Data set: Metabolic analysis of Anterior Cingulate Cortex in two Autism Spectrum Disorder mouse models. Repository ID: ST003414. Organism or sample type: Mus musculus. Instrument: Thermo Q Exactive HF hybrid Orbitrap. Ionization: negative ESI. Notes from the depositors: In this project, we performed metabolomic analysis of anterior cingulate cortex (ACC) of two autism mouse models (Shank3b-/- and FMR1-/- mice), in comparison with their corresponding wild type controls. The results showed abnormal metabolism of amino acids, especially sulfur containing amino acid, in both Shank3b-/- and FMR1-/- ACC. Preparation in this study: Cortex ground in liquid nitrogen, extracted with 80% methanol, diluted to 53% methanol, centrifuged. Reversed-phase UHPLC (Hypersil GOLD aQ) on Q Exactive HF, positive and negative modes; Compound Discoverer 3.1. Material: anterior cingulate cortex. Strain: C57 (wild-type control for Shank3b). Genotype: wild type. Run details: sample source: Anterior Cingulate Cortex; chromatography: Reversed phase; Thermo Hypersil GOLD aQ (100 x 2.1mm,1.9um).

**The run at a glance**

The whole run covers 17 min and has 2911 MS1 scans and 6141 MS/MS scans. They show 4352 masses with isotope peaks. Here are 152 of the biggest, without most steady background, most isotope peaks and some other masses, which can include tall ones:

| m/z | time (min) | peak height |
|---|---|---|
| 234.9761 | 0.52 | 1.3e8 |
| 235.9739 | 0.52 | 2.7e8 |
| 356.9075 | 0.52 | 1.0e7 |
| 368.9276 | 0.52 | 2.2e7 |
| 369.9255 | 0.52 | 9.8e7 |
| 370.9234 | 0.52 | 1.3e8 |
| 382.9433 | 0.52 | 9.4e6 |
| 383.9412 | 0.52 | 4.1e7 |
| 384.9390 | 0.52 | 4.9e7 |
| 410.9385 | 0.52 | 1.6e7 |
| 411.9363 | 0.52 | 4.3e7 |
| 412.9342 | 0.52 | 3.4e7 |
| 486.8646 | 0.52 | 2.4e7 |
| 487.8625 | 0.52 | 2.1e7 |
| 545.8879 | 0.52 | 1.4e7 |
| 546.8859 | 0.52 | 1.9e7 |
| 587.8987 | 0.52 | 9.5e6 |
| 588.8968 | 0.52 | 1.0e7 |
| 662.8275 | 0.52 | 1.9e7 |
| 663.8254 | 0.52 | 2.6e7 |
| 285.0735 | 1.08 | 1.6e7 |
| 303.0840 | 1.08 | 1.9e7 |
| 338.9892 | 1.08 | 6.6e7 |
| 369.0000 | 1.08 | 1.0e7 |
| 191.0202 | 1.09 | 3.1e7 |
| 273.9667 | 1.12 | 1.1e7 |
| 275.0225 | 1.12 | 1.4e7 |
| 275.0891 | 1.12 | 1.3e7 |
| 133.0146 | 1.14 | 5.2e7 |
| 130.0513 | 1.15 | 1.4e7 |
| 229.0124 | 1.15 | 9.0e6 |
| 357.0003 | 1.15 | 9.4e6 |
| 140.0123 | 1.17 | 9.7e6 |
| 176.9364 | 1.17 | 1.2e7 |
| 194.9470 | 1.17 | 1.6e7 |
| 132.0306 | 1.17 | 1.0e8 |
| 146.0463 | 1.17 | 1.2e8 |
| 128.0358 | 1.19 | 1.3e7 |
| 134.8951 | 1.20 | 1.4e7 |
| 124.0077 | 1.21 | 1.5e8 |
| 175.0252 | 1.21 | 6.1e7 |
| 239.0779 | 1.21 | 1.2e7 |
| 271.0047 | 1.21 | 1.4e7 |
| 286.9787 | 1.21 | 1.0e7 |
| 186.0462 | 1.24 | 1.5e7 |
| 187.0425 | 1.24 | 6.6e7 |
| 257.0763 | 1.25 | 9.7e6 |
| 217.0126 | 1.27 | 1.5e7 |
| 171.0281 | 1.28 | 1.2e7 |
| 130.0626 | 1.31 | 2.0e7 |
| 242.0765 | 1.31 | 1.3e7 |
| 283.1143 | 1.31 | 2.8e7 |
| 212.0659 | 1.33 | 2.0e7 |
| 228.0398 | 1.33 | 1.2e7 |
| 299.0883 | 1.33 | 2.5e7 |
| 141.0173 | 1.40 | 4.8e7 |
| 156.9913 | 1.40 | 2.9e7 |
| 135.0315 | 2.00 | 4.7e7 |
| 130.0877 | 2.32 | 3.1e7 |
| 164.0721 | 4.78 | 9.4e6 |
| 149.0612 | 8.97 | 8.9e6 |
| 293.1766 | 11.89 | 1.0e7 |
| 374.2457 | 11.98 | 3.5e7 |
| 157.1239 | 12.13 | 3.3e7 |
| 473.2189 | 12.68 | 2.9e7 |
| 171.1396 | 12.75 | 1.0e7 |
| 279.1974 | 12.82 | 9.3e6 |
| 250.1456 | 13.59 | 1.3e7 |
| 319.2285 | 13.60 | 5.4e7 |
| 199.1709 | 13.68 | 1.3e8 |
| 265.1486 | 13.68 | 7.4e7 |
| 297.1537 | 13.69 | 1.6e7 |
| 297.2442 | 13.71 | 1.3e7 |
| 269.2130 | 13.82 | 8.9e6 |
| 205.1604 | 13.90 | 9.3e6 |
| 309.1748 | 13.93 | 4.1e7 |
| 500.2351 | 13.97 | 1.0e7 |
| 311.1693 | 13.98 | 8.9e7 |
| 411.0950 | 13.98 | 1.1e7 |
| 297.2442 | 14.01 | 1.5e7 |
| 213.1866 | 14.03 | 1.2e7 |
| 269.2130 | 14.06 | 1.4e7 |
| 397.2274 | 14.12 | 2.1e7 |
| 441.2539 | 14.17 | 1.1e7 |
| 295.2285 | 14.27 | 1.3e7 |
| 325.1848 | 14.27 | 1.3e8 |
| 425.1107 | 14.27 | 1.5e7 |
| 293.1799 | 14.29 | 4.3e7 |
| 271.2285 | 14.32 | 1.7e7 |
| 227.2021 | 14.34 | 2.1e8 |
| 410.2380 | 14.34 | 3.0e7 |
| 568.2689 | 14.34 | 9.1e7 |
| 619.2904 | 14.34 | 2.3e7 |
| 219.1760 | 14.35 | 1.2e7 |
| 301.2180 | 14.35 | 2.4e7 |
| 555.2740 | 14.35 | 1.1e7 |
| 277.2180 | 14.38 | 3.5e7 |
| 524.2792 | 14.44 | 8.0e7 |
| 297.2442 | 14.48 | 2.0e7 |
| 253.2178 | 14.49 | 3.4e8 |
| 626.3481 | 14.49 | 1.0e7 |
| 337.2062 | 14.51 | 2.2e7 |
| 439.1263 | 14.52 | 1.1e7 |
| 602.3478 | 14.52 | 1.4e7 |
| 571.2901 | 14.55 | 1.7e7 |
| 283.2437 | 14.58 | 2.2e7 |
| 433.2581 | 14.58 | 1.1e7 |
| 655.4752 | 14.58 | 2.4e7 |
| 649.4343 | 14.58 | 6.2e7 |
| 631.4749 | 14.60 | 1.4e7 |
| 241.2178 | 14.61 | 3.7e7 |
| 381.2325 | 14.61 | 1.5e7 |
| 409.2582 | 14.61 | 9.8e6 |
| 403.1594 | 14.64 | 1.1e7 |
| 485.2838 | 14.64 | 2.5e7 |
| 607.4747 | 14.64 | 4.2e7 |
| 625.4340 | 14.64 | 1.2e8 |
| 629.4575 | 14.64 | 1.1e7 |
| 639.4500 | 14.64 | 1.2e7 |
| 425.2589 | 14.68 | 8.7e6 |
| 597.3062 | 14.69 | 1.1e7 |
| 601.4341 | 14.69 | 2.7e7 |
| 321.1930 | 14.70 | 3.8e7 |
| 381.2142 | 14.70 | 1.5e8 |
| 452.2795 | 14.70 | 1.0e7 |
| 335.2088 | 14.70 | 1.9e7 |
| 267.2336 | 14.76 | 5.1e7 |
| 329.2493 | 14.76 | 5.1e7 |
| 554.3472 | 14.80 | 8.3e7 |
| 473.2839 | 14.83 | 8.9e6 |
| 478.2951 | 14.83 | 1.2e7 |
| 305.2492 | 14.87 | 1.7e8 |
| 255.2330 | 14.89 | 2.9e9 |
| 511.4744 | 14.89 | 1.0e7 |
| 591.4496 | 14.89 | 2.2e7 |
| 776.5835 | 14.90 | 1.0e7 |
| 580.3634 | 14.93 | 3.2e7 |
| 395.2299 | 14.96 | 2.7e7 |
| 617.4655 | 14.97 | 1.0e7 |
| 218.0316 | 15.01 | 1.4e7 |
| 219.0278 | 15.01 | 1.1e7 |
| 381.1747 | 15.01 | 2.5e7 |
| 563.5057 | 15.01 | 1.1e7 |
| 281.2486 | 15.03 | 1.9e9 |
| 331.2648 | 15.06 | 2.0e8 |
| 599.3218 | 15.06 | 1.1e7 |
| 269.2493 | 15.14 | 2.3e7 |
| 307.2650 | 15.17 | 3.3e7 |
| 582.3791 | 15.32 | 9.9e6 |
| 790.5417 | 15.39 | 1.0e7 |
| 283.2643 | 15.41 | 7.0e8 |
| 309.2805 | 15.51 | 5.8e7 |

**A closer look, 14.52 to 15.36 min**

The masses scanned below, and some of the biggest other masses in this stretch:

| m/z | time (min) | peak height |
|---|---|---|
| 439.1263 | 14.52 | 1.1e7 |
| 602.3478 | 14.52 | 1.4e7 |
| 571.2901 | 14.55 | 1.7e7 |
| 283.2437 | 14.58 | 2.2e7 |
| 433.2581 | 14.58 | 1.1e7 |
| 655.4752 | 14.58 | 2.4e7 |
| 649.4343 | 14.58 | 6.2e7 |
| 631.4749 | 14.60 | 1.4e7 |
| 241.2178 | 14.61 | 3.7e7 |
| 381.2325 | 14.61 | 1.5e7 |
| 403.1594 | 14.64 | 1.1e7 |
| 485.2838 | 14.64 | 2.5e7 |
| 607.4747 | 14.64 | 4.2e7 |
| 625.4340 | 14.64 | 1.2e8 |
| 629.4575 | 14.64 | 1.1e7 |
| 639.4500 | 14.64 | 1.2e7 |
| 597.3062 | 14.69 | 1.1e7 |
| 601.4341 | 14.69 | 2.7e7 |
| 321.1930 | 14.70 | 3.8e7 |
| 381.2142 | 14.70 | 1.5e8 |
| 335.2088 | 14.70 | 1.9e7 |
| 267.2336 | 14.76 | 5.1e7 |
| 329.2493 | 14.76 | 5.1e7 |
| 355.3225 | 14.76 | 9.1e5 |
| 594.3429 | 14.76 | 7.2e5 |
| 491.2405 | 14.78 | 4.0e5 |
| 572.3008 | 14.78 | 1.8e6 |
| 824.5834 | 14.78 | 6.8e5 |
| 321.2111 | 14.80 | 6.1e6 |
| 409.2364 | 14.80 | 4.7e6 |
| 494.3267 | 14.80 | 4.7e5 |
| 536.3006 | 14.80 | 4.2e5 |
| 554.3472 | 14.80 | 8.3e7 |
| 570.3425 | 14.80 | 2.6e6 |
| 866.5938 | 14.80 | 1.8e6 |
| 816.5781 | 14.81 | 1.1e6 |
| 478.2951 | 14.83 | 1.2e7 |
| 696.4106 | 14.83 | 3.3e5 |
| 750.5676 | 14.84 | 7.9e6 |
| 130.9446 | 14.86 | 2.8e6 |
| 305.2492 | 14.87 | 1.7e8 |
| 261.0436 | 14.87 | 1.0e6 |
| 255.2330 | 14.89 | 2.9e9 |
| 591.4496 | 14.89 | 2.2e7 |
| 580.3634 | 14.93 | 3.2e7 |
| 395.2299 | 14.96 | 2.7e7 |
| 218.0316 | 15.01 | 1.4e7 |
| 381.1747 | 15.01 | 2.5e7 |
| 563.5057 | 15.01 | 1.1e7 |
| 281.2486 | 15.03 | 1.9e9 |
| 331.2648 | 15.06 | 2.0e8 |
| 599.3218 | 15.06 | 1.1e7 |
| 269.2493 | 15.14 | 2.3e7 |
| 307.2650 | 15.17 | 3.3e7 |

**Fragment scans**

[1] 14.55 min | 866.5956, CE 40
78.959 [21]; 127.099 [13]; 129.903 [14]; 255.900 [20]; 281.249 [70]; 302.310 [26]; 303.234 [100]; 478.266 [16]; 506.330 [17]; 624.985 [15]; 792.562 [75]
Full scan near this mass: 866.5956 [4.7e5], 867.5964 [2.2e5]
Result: Fragments are those of a phosphatidylcholine. Mass fits PC 18:1_20:4, C46H82NO8P, as [M+CH3COO]-.
Peak formulas, by exact mass:
  303.234: C20H31O2-
  281.249: C18H33O2-
  78.959: O3P-

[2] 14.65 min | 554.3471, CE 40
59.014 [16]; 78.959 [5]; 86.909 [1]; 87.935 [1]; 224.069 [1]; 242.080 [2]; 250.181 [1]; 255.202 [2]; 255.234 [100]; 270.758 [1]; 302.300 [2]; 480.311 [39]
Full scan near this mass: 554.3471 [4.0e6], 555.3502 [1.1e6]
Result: Ion formula C26H53NO9P-; adduct and structure open. Confidence 1.00.
Peak formulas, by exact mass:
  480.311: C23H47NO7P- (C3H6O2 lost)
  255.234: C16H31O2-
  78.959: O3P-
  59.014: C2H3O2-

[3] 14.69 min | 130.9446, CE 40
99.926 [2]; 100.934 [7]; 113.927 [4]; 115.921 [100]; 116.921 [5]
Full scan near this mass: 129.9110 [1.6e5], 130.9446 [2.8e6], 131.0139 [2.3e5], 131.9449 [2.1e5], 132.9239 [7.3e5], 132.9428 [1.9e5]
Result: Reads as inorganic or metal-containing ion. Confidence 0.80.

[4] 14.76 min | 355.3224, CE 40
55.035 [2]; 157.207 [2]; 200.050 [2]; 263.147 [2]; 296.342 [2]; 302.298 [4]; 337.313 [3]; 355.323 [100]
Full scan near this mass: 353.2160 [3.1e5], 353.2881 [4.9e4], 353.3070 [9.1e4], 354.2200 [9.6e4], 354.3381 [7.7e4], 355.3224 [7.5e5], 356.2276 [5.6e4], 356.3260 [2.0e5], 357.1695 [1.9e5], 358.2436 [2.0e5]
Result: Ion formula probably C22H43O3-.

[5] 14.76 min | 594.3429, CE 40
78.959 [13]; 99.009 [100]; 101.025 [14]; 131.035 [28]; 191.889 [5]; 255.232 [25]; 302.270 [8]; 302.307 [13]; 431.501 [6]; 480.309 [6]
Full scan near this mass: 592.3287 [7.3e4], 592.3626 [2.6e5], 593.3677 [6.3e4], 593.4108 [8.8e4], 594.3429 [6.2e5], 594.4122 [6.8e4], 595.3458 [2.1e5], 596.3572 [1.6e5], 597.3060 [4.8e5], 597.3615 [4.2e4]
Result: Likely the lipid PC 20:1;O2 (C28H54NO10P, [M-H]-). Confidence 0.78.
Peak formulas, by exact mass:
  302.307: C18H40NO2-
  302.270: C17H36NO3-
  131.035: C5H7O4-
  101.025: C4H5O3-
  99.009: C4H3O3-
  78.959: O3P-

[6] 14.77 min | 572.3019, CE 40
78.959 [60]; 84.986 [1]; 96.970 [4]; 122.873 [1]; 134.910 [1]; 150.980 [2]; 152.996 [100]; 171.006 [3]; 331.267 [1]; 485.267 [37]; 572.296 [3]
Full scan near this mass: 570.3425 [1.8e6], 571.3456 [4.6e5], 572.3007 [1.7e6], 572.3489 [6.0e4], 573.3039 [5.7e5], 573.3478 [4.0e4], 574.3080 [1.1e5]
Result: A weak lead: LPS 22:4, C28H48NO9P, [M-H]-. Confidence 0.57.
Peak formulas, by exact mass:
  572.296: C28H47NO9P- precursor
  485.267: C25H42O7P- (C3H5NO2 lost)
  152.996: C3H6O5P-
  96.970: H2O4P-
  78.959: O3P-

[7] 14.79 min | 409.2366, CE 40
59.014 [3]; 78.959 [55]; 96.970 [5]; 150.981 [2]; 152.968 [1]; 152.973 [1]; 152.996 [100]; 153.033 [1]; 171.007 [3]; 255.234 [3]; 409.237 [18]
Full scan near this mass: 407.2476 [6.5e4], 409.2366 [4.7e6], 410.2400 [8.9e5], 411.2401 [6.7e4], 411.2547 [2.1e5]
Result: Likely the lipid LPA 16:0 (C19H39O7P, [M-H]-). Confidence 0.84.
Peak formulas, by exact mass:
  409.237: C19H38O7P- precursor
  152.996: C3H6O5P-
  96.970: H2O4P-
  78.959: O3P-

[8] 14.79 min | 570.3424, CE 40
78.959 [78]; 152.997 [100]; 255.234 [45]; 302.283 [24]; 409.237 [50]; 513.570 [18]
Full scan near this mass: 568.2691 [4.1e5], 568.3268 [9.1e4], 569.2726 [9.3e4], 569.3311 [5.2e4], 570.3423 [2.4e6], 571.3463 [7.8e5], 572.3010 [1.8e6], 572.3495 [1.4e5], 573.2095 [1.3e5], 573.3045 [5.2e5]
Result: Ranked ion formulas (unconfirmed): C26H53NO10P- 0.86. Under C26H53NO10P-: peaks explained: 409.237 C19H38O7P-, 255.234 C16H31O2-, 152.997 C3H6O5P-, 78.959 O3P-.

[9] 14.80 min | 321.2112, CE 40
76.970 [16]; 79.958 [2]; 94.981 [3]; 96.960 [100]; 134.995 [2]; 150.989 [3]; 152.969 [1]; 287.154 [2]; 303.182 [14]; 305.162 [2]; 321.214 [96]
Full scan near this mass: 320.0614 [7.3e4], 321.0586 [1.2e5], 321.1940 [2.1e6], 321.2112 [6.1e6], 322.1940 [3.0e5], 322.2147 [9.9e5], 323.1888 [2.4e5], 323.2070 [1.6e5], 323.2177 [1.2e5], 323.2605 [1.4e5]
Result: Ranked ion formulas (unconfirmed): C16H33O4S- 0.86. Top candidate: [M-H]- of C16H34O4S. Under C16H33O4S-: fragments: 96.960 HO4S-, 76.970 CHO2S-.

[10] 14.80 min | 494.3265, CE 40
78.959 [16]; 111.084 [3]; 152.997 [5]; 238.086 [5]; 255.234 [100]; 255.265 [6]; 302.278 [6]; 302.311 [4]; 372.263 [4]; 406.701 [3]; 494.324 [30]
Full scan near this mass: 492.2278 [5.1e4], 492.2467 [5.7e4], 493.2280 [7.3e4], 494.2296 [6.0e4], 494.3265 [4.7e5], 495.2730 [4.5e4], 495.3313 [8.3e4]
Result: Ion C24H49NO7P-, likely [M-H]- of C24H50NO7P; structure open. Confidence 0.97.
Peak formulas, by exact mass:
  494.324: C24H49NO7P- precursor
  255.234: C16H31O2-
  238.086: C8H17NO5P-
  152.997: C3H6O5P-
  78.959: O3P-

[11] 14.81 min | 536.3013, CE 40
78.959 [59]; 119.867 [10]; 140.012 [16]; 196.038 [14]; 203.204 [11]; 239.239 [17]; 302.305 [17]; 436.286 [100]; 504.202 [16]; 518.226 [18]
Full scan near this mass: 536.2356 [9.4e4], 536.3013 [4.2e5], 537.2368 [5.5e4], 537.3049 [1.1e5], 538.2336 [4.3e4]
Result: A weak lead: PE O-20:2;O2, C25H48NO9P, [M-H]-. Confidence 0.74.
Peak formulas, by exact mass:
  436.286: C21H43NO6P- (C4H4O3 lost)
  239.239: C16H31O-
  196.038: C5H11NO5P-
  140.012: C2H7NO4P-
  78.959: O3P-

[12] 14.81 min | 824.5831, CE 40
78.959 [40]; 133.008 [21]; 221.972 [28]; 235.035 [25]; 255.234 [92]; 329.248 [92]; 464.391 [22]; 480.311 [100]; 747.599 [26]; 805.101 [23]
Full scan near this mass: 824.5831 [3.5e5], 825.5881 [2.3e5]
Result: Ion C46H83NO9P-, likely [M+HCOO]- of C45H82NO7P; structure open. Confidence 0.83. Likely class: Glycerophospholipids.
Peak formulas, by exact mass:
  480.311: C23H47NO7P-
  464.391: C32H50NO-
  255.234: C16H31O2-
  78.959: O3P-

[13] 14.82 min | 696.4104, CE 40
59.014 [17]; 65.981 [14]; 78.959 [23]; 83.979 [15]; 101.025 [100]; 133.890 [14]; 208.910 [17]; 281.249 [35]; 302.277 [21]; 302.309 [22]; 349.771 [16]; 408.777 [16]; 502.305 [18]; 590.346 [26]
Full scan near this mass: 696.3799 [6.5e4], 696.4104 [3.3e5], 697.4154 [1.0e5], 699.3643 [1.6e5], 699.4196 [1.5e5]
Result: No annotation.

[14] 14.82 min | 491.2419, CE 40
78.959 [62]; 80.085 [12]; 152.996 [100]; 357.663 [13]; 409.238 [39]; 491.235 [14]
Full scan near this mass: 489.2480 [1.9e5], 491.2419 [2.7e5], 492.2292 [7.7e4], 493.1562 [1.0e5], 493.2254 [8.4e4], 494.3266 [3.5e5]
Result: Elutes with scan 7, and together they fit one molecule, C19H39O7P, as [M-H]- there and [M-H+CH3COONa]- here. Going by this scan only: Ranked ion formulas (unconfirmed): C23H40O9P- 0.35.

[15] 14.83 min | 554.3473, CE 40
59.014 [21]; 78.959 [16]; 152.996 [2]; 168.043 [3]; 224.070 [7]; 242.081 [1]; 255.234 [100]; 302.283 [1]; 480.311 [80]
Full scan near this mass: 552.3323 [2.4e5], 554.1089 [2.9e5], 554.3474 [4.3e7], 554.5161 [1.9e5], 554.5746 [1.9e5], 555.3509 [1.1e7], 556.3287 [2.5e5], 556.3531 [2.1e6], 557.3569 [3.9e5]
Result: Elutes with scan 10, and the two masses fit one molecule, C24H50NO7P, as [M-H]- there and [M+CH3COO]- here. Likely the lipid LPC 16:0 (C24H50NO7P, [M+CH3COO]-). Confidence 0.76.
Peak formulas, by exact mass:
  480.311: C23H47NO7P- (C3H6O2 lost)
  255.234: C16H31O2-
  224.070: C7H15NO5P-
  78.959: O3P-
  59.014: C2H3O2-

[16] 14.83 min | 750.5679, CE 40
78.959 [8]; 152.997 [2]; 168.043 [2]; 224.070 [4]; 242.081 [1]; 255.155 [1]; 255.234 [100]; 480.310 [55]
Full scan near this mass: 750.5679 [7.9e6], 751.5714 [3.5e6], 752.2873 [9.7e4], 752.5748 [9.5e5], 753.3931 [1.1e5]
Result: A weak lead: PC O-31:0, C39H80NO7P, [M+HCOO]-. Confidence 0.57.
Peak formulas, by exact mass:
  480.310: C23H47NO7P-
  255.234: C16H31O2-
  78.959: O3P-

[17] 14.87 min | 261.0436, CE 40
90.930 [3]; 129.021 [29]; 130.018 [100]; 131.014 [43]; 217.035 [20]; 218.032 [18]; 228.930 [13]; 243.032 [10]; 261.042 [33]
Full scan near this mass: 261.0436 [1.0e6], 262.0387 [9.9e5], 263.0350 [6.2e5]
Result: Possibly a dimer of the ion at 130.018. Ranked ion formulas (unconfirmed): C13H10ClN2O2- 0.32.

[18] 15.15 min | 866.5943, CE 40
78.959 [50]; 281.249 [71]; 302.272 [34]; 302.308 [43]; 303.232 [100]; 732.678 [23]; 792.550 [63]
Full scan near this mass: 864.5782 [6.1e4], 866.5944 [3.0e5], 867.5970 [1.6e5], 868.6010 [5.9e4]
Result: Ion formula C48H85NO10P-; adduct and structure open. Confidence 0.99. Likely class: Glycerophospholipids.
Peak formulas, by exact mass:
  302.308: C18H40NO2-
  302.272: C17H36NO3-
  281.249: C18H33O2-
  78.959: O3P-

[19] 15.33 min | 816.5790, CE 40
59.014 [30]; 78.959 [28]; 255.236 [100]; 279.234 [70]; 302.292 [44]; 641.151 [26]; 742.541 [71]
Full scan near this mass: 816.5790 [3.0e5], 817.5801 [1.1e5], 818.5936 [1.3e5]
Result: Ion formula C44H83NO10P-; adduct and structure open. Confidence 1.00. Likely class: Glycerophospholipids.
Peak formulas, by exact mass:
  742.541: C41H77NO8P- (C3H6O2 lost)
  279.234: C18H31O2-
  78.959: O3P-
  59.014: C2H3O2-

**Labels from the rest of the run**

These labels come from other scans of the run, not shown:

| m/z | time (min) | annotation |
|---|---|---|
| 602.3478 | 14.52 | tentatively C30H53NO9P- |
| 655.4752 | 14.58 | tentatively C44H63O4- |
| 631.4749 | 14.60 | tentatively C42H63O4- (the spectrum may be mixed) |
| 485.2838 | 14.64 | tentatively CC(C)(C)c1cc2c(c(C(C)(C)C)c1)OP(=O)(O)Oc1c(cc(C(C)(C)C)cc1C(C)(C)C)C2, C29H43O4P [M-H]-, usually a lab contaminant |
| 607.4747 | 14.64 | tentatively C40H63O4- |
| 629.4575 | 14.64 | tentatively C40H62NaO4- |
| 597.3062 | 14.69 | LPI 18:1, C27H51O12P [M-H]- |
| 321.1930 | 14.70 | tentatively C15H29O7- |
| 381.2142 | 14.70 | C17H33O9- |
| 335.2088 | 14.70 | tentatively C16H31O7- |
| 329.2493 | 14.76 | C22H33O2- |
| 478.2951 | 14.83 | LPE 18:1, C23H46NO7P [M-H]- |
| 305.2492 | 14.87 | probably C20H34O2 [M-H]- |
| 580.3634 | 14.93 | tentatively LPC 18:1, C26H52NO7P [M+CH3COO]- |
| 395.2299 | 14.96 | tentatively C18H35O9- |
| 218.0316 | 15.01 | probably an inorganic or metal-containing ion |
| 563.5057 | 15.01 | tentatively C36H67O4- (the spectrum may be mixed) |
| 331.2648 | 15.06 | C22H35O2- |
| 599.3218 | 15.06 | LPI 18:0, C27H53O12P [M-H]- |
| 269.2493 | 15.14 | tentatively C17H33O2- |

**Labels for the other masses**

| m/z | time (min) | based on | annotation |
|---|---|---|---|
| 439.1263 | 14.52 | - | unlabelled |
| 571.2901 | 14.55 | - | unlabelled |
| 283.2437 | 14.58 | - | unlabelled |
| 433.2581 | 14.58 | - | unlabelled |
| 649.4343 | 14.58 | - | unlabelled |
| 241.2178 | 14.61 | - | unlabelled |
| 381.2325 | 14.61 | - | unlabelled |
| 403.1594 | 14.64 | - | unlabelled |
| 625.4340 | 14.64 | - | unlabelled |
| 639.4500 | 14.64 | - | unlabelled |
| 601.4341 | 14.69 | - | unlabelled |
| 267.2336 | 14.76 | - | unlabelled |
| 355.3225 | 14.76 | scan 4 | tentatively C22H43O3- |
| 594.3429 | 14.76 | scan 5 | likely PC 20:1;O2, C28H54NO10P [M-H]- |
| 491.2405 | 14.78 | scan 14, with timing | probably [M-H+CH3COONa]- of the molecule that gives 409.2364 (likely LPA 16:0) |
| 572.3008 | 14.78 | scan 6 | tentatively LPS 22:4, C28H48NO9P [M-H]- |
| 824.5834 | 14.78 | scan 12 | probably C45H82NO7P [M+HCOO]- |
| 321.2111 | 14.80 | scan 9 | unlabelled |
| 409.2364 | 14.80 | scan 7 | likely LPA 16:0, C19H39O7P [M-H]- |
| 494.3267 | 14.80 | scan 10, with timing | probably [M-H]- of the molecule that gives 554.3472 (likely LPC 16:0) |
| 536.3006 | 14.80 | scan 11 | tentatively PE O-20:2;O2, C25H48NO9P [M-H]- |
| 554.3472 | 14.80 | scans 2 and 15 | likely LPC 16:0, C24H50NO7P [M+CH3COO]- |
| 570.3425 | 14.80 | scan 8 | unlabelled |
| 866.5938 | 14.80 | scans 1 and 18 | PC 18:1_20:4, C46H82NO8P [M+CH3COO]- |
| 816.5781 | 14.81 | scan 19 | C44H83NO10P- |
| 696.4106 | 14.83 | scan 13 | unlabelled |
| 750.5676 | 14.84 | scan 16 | tentatively PC O-31:0, C39H80NO7P [M+HCOO]- |
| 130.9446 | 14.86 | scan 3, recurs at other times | probably an inorganic or metal-containing ion (perhaps background, or a peak's tail) |
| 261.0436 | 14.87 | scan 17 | unlabelled |
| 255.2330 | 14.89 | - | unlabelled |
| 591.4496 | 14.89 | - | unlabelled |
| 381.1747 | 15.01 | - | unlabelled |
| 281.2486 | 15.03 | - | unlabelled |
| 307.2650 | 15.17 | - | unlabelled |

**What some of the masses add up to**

- At 14.80 min, 2 masses probably come from one molecule, likely LPC 16:0 (C24H50NO7P): 554.3472 [M+CH3COO]- and 494.3267 [M-H]-.
- At 14.80 min, 2 masses probably come from one molecule, likely LPA 16:0 (C19H39O7P): 409.2364 [M-H]- and 491.2405 [M-H+CH3COONa]-.